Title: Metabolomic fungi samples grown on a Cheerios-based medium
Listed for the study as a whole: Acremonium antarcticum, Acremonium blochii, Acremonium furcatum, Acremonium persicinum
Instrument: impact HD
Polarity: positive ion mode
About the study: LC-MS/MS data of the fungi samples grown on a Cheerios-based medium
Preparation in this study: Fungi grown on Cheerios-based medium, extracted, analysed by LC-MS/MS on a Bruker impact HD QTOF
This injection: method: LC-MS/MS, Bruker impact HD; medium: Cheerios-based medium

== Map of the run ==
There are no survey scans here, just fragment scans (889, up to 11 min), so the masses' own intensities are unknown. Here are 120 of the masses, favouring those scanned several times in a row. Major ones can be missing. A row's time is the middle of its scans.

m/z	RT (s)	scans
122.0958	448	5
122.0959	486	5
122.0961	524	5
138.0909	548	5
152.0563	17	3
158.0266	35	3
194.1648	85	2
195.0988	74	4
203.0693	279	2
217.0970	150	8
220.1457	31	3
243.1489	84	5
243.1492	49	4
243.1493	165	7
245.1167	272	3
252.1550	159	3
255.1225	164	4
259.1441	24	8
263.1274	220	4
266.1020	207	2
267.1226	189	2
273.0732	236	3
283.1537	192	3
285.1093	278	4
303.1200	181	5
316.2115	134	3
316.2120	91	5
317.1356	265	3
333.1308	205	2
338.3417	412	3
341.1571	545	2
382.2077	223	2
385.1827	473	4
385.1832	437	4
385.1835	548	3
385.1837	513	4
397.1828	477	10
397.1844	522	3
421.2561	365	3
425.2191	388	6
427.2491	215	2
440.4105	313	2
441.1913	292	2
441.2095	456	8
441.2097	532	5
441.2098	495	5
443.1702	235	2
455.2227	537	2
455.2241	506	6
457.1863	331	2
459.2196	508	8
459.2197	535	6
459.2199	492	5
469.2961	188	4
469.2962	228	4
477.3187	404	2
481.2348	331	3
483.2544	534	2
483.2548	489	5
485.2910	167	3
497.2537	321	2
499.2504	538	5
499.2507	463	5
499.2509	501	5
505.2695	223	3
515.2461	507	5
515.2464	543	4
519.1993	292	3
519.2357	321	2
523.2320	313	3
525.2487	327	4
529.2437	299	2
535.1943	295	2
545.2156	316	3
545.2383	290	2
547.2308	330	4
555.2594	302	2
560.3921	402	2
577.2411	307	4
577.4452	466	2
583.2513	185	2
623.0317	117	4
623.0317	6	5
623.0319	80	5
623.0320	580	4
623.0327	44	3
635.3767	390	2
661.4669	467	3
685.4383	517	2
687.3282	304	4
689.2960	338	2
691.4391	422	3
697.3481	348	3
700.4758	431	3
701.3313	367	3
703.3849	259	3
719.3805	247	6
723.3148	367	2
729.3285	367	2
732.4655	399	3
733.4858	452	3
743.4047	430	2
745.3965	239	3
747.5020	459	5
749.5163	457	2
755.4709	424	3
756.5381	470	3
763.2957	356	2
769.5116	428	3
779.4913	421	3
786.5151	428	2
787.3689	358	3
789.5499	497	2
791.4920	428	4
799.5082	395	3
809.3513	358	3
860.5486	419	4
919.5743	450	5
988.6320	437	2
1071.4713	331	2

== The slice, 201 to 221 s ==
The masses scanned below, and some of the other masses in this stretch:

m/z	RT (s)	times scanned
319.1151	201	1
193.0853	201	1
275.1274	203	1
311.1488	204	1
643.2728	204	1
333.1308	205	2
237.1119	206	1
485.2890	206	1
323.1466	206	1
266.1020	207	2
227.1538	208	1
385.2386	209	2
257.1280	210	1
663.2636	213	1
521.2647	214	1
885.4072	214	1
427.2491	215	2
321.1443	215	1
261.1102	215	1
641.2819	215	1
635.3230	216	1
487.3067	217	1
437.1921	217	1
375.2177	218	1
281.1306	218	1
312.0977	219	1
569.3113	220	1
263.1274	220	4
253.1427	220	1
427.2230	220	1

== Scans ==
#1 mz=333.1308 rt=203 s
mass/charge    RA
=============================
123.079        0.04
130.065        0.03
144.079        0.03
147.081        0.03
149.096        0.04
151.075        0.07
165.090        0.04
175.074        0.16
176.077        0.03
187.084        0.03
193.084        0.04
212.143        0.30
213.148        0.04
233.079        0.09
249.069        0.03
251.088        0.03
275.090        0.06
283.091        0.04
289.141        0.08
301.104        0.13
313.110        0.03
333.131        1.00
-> Neutral losses: CH4O to 301.104, CO2 to 289.141. Fragments: 301.104 C15H18NaO5+, 289.141 C15H22NaO4+, 233.079 C13H13O4+, 175.074 C11H11O2+. Tentative composition C16H22NaO6+.

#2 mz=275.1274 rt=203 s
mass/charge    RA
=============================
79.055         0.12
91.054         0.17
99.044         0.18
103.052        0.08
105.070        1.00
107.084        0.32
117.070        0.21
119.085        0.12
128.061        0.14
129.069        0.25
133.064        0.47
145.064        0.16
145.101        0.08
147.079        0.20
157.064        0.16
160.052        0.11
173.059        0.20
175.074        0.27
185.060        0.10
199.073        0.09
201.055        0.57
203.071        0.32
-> Assigned product ions: 201.055 C12H9O3+, 175.074 C11H11O2+, 133.064 C9H9O+, 129.069 C10H9+, 117.070 C9H9+, 105.070 C8H9+. The ion is C16H19O4+.

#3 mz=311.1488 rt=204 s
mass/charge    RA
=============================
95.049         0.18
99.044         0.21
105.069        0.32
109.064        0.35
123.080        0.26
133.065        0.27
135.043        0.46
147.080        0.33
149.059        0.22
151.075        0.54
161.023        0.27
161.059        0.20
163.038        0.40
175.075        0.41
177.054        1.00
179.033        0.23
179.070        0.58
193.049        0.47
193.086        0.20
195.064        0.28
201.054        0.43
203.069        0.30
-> C16H23O6+; most likely C16H22O6 as [M+H]+. No structure assigned.

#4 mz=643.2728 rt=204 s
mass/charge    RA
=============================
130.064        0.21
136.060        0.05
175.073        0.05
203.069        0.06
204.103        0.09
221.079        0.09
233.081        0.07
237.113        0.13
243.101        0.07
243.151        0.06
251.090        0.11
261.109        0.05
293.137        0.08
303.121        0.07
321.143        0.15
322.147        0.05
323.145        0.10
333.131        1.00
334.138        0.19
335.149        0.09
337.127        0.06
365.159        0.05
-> Comes out with scan 3, and together they fit one molecule, C16H22O6, as [M+H]+ there and [2M+Na]+ here. So this ion is probably C32H44NaO12+.

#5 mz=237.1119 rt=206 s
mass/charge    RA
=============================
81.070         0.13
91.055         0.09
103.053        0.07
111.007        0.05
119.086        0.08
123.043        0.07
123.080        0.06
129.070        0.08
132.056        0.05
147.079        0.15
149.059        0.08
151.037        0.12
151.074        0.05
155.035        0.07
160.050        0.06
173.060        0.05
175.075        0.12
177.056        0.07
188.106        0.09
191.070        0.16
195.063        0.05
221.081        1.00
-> Neutral losses: C2H6O to 191.070. Fragments: 221.081 C12H13O4+, 191.070 C11H11O3+, 175.075 C11H11O2+, 147.079 C10H11O+, 91.055 C7H7+, 81.070 C6H9+. C13H17O4+; most likely C13H16O4 as [M+H]+. No structure assigned.

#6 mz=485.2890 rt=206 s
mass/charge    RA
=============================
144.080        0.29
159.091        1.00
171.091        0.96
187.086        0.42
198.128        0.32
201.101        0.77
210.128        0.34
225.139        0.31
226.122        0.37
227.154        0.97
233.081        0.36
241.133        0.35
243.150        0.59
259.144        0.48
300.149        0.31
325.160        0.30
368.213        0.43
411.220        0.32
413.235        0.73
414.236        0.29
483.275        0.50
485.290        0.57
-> The ion at 243.150 would be the monomer if this is a proton-bound dimer. By mass alone: 171.091 C11H11N2+, 159.091 C10H11N2+, 144.080 C10H10N+.

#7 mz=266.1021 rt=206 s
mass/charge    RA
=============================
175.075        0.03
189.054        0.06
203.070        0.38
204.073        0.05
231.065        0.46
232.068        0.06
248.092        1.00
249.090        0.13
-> Assigned product ions: 248.092 C13H14NO4+, 231.065 C13H11O4+, 203.070 C12H11O3+. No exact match. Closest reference: Dihydrocitrinone, Cc1c(O)c(C(=O)O)c(O)c2c1C(C)C(C)OC2=O ([M+H]+ 267.0863), shifted by -0.9840 (+HN -O). Likely C13H15NO5, observed as [M+H]+. Probably O replaced by NH (such as acid to amide); the site is not known. Treat the relationship as a lead only.

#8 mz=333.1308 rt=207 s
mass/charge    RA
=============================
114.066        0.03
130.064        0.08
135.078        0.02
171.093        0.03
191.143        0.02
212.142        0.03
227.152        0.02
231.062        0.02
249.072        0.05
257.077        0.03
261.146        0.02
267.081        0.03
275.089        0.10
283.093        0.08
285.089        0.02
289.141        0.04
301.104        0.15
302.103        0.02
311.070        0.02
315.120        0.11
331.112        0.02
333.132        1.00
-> Comes out with scan 3, and together they fit one molecule, C16H22O6, as [M+H]+ there and [M+Na]+ here. So this ion is probably C16H22NaO6+.

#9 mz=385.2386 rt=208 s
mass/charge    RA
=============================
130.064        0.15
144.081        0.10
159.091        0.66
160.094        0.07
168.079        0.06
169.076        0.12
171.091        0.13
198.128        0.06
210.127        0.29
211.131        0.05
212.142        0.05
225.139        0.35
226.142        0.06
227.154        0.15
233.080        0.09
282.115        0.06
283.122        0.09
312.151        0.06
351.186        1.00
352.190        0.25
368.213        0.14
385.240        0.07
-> Neutral losses: NH3 to 368.213. Fragment formulas: 227.154 C15H19N2+, 225.139 C15H17N2+, 210.127 C15H16N+, 159.091 C10H11N2+. C25H29N4+; most likely C25H28N4 as [M+H]+. No structure assigned.

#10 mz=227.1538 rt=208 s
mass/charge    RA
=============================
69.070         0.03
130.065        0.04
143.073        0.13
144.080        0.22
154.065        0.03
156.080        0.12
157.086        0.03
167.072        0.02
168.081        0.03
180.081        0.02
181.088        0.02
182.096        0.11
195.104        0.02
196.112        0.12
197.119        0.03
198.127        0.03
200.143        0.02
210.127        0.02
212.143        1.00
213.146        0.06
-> Neutral losses: CH5N to 196.112, C2H7N to 182.096. Fragments: 196.112 C14H14N+, 182.096 C13H12N+, 156.080 C11H10N+, 144.080 C10H10N+. The ion is C15H19N2+.

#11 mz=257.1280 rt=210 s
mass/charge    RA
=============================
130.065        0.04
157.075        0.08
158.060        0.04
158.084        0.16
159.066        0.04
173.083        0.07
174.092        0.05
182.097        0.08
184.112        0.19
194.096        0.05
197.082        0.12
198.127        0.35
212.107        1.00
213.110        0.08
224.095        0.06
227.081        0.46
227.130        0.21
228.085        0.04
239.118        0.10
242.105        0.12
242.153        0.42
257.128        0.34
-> Assigned product ions: 227.081 C13H11N2O2+, 212.107 C14H14NO+, 198.127 C14H16N+, 184.112 C13H14N+. The ion is C15H17N2O2+.

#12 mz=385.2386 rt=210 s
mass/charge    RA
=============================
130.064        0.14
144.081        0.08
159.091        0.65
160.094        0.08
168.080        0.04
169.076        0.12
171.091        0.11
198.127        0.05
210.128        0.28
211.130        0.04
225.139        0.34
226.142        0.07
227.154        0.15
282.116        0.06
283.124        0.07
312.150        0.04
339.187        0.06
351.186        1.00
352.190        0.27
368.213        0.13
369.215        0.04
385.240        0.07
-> Neutral losses: NH3 to 368.213. Fragments: 225.139 C15H17N2+, 159.091 C10H11N2+. C25H29N4+; most likely C25H28N4 as [M+H]+. No structure assigned.

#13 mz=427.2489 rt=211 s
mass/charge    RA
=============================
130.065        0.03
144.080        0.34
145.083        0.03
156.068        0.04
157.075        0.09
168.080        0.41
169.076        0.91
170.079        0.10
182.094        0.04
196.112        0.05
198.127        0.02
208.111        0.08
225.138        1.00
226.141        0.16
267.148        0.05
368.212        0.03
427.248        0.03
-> Fragment formulas: 225.138 C15H17N2+, 169.076 C11H9N2+, 168.080 C12H10N+, 144.080 C10H10N+. Tentative composition C27H31N4O+.

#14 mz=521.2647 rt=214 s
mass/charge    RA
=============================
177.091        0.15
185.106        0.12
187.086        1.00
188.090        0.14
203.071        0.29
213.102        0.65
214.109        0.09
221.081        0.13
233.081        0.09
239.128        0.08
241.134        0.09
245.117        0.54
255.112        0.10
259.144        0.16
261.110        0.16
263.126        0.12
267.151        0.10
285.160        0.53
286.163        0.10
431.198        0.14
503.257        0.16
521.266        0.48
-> Tentative formulas, best first: C25H42N2NaO6S+, score 0.09.

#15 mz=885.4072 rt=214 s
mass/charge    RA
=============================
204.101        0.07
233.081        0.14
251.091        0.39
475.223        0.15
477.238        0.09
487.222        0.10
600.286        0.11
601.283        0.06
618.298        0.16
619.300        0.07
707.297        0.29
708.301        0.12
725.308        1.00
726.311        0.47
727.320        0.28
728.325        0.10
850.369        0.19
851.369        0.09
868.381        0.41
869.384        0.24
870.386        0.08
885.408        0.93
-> Neutral losses: NH3 to 868.381, H2O + NH3 to 850.369.

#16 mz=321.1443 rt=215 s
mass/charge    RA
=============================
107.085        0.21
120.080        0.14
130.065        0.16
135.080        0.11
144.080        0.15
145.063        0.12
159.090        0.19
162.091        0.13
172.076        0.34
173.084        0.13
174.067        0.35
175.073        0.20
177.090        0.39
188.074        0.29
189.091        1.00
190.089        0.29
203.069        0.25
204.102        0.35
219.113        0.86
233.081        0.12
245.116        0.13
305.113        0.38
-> Assigned product ions: 305.113 C15H17N2O5+, 219.113 C12H15N2O2+, 189.091 C12H13O2+, 177.090 C11H13O2+. Tentative composition C16H21N2O5+.

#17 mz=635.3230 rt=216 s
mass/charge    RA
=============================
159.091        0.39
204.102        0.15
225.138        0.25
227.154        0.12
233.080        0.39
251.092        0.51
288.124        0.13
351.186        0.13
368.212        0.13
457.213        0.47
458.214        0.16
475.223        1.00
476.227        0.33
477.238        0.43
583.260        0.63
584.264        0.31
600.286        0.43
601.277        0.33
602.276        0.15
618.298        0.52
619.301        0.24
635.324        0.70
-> Neutral losses: NH3 to 618.298, H2O + NH3 to 600.286. By mass alone: 159.091 C10H11N2+. Tentative formulas, best first: C38H43N4O5+, score 0.36.

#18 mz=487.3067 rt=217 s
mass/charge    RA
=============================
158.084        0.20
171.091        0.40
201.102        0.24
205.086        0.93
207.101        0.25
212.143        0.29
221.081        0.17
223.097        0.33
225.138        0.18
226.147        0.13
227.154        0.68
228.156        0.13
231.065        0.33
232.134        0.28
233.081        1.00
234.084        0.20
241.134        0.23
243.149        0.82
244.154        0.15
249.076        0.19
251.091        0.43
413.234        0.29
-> By mass alone: 171.091 C11H11N2+.

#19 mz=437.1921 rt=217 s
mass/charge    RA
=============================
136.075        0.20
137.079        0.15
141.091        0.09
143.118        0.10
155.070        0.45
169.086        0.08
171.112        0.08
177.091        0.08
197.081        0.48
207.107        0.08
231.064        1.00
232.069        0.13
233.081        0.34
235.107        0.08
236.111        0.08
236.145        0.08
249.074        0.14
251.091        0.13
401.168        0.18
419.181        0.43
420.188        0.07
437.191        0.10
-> Neutral losses: H2O to 419.181. Tentative formulas, best first: C21H29N2O8+, score 0.87. The first would be C21H28N2O8 as [M+H]+. Assuming C21H29N2O8+: assigned product ions: 231.064 C13H11O4+, 197.081 C10H13O4+.

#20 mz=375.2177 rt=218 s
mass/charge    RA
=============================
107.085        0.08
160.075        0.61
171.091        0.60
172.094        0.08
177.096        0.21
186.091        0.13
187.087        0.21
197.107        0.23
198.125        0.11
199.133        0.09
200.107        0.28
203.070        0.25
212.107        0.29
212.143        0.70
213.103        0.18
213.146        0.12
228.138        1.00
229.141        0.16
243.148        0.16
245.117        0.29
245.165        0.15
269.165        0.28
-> By mass alone: 171.091 C11H11N2+, 107.085 C8H11+.

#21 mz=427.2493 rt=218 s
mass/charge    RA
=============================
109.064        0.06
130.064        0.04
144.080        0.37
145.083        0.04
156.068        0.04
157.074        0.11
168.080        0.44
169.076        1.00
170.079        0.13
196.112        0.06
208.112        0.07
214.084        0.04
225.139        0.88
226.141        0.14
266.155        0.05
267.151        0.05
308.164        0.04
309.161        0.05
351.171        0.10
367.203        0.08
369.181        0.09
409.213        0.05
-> Fragment formulas: 225.139 C15H17N2+, 208.112 C15H14N+, 196.112 C14H14N+, 169.076 C11H9N2+, 168.080 C12H10N+, 144.080 C10H10N+. Tentative composition C27H31N4O+.

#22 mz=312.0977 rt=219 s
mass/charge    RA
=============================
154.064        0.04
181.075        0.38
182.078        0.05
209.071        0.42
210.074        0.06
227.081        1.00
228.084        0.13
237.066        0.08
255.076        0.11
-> Peaks explained: 227.081 C13H11N2O2+, 209.071 C13H9N2O+, 181.075 C12H9N2+. C16H14N3O4+; most likely C16H13N3O4 as [M+H]+. No structure assigned.
Possible structures for C16H13N3O4 [M+H]+ (probability):
- CC(=O)c1nc(C(=O)NCC(=O)O)cc2c1[nH]c1ccccc12 (in silico), p=0.17
- other, p=0.83

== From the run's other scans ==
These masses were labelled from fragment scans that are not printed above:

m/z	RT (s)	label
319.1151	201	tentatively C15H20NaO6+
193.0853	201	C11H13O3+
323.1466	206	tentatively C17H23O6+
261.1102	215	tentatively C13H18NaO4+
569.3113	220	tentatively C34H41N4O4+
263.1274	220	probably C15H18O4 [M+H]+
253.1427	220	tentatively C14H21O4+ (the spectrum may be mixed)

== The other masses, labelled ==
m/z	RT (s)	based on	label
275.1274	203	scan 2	C16H19O4+
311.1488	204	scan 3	probably C16H22O6 [M+H]+
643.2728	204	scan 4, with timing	probably [2M+Na]+ of the molecule that gives 311.1488 (C16H22O6)
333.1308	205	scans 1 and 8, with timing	probably [M+Na]+ of the molecule that gives 311.1488 (C16H22O6)
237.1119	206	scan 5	probably C13H16O4 [M+H]+
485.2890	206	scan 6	not assigned
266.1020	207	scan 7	probably C13H15NO5 [M+H]+
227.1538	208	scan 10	probably C15H19N2+
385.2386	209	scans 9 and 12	probably C25H28N4 [M+H]+
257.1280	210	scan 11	C15H17N2O2+
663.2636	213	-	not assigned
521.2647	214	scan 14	not assigned
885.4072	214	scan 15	not assigned
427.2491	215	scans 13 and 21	tentatively C27H31N4O+
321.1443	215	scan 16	tentatively C16H21N2O5+
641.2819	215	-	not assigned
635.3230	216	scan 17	not assigned
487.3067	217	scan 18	not assigned
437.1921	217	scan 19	not assigned
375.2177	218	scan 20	not assigned
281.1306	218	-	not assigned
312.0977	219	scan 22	probably C16H13N3O4 [M+H]+
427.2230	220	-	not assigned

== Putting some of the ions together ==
- At 204 s, 3 masses probably come from one molecule, C16H22O6: 311.1488 [M+H]+, 333.1308 [M+Na]+ and 643.2728 [2M+Na]+.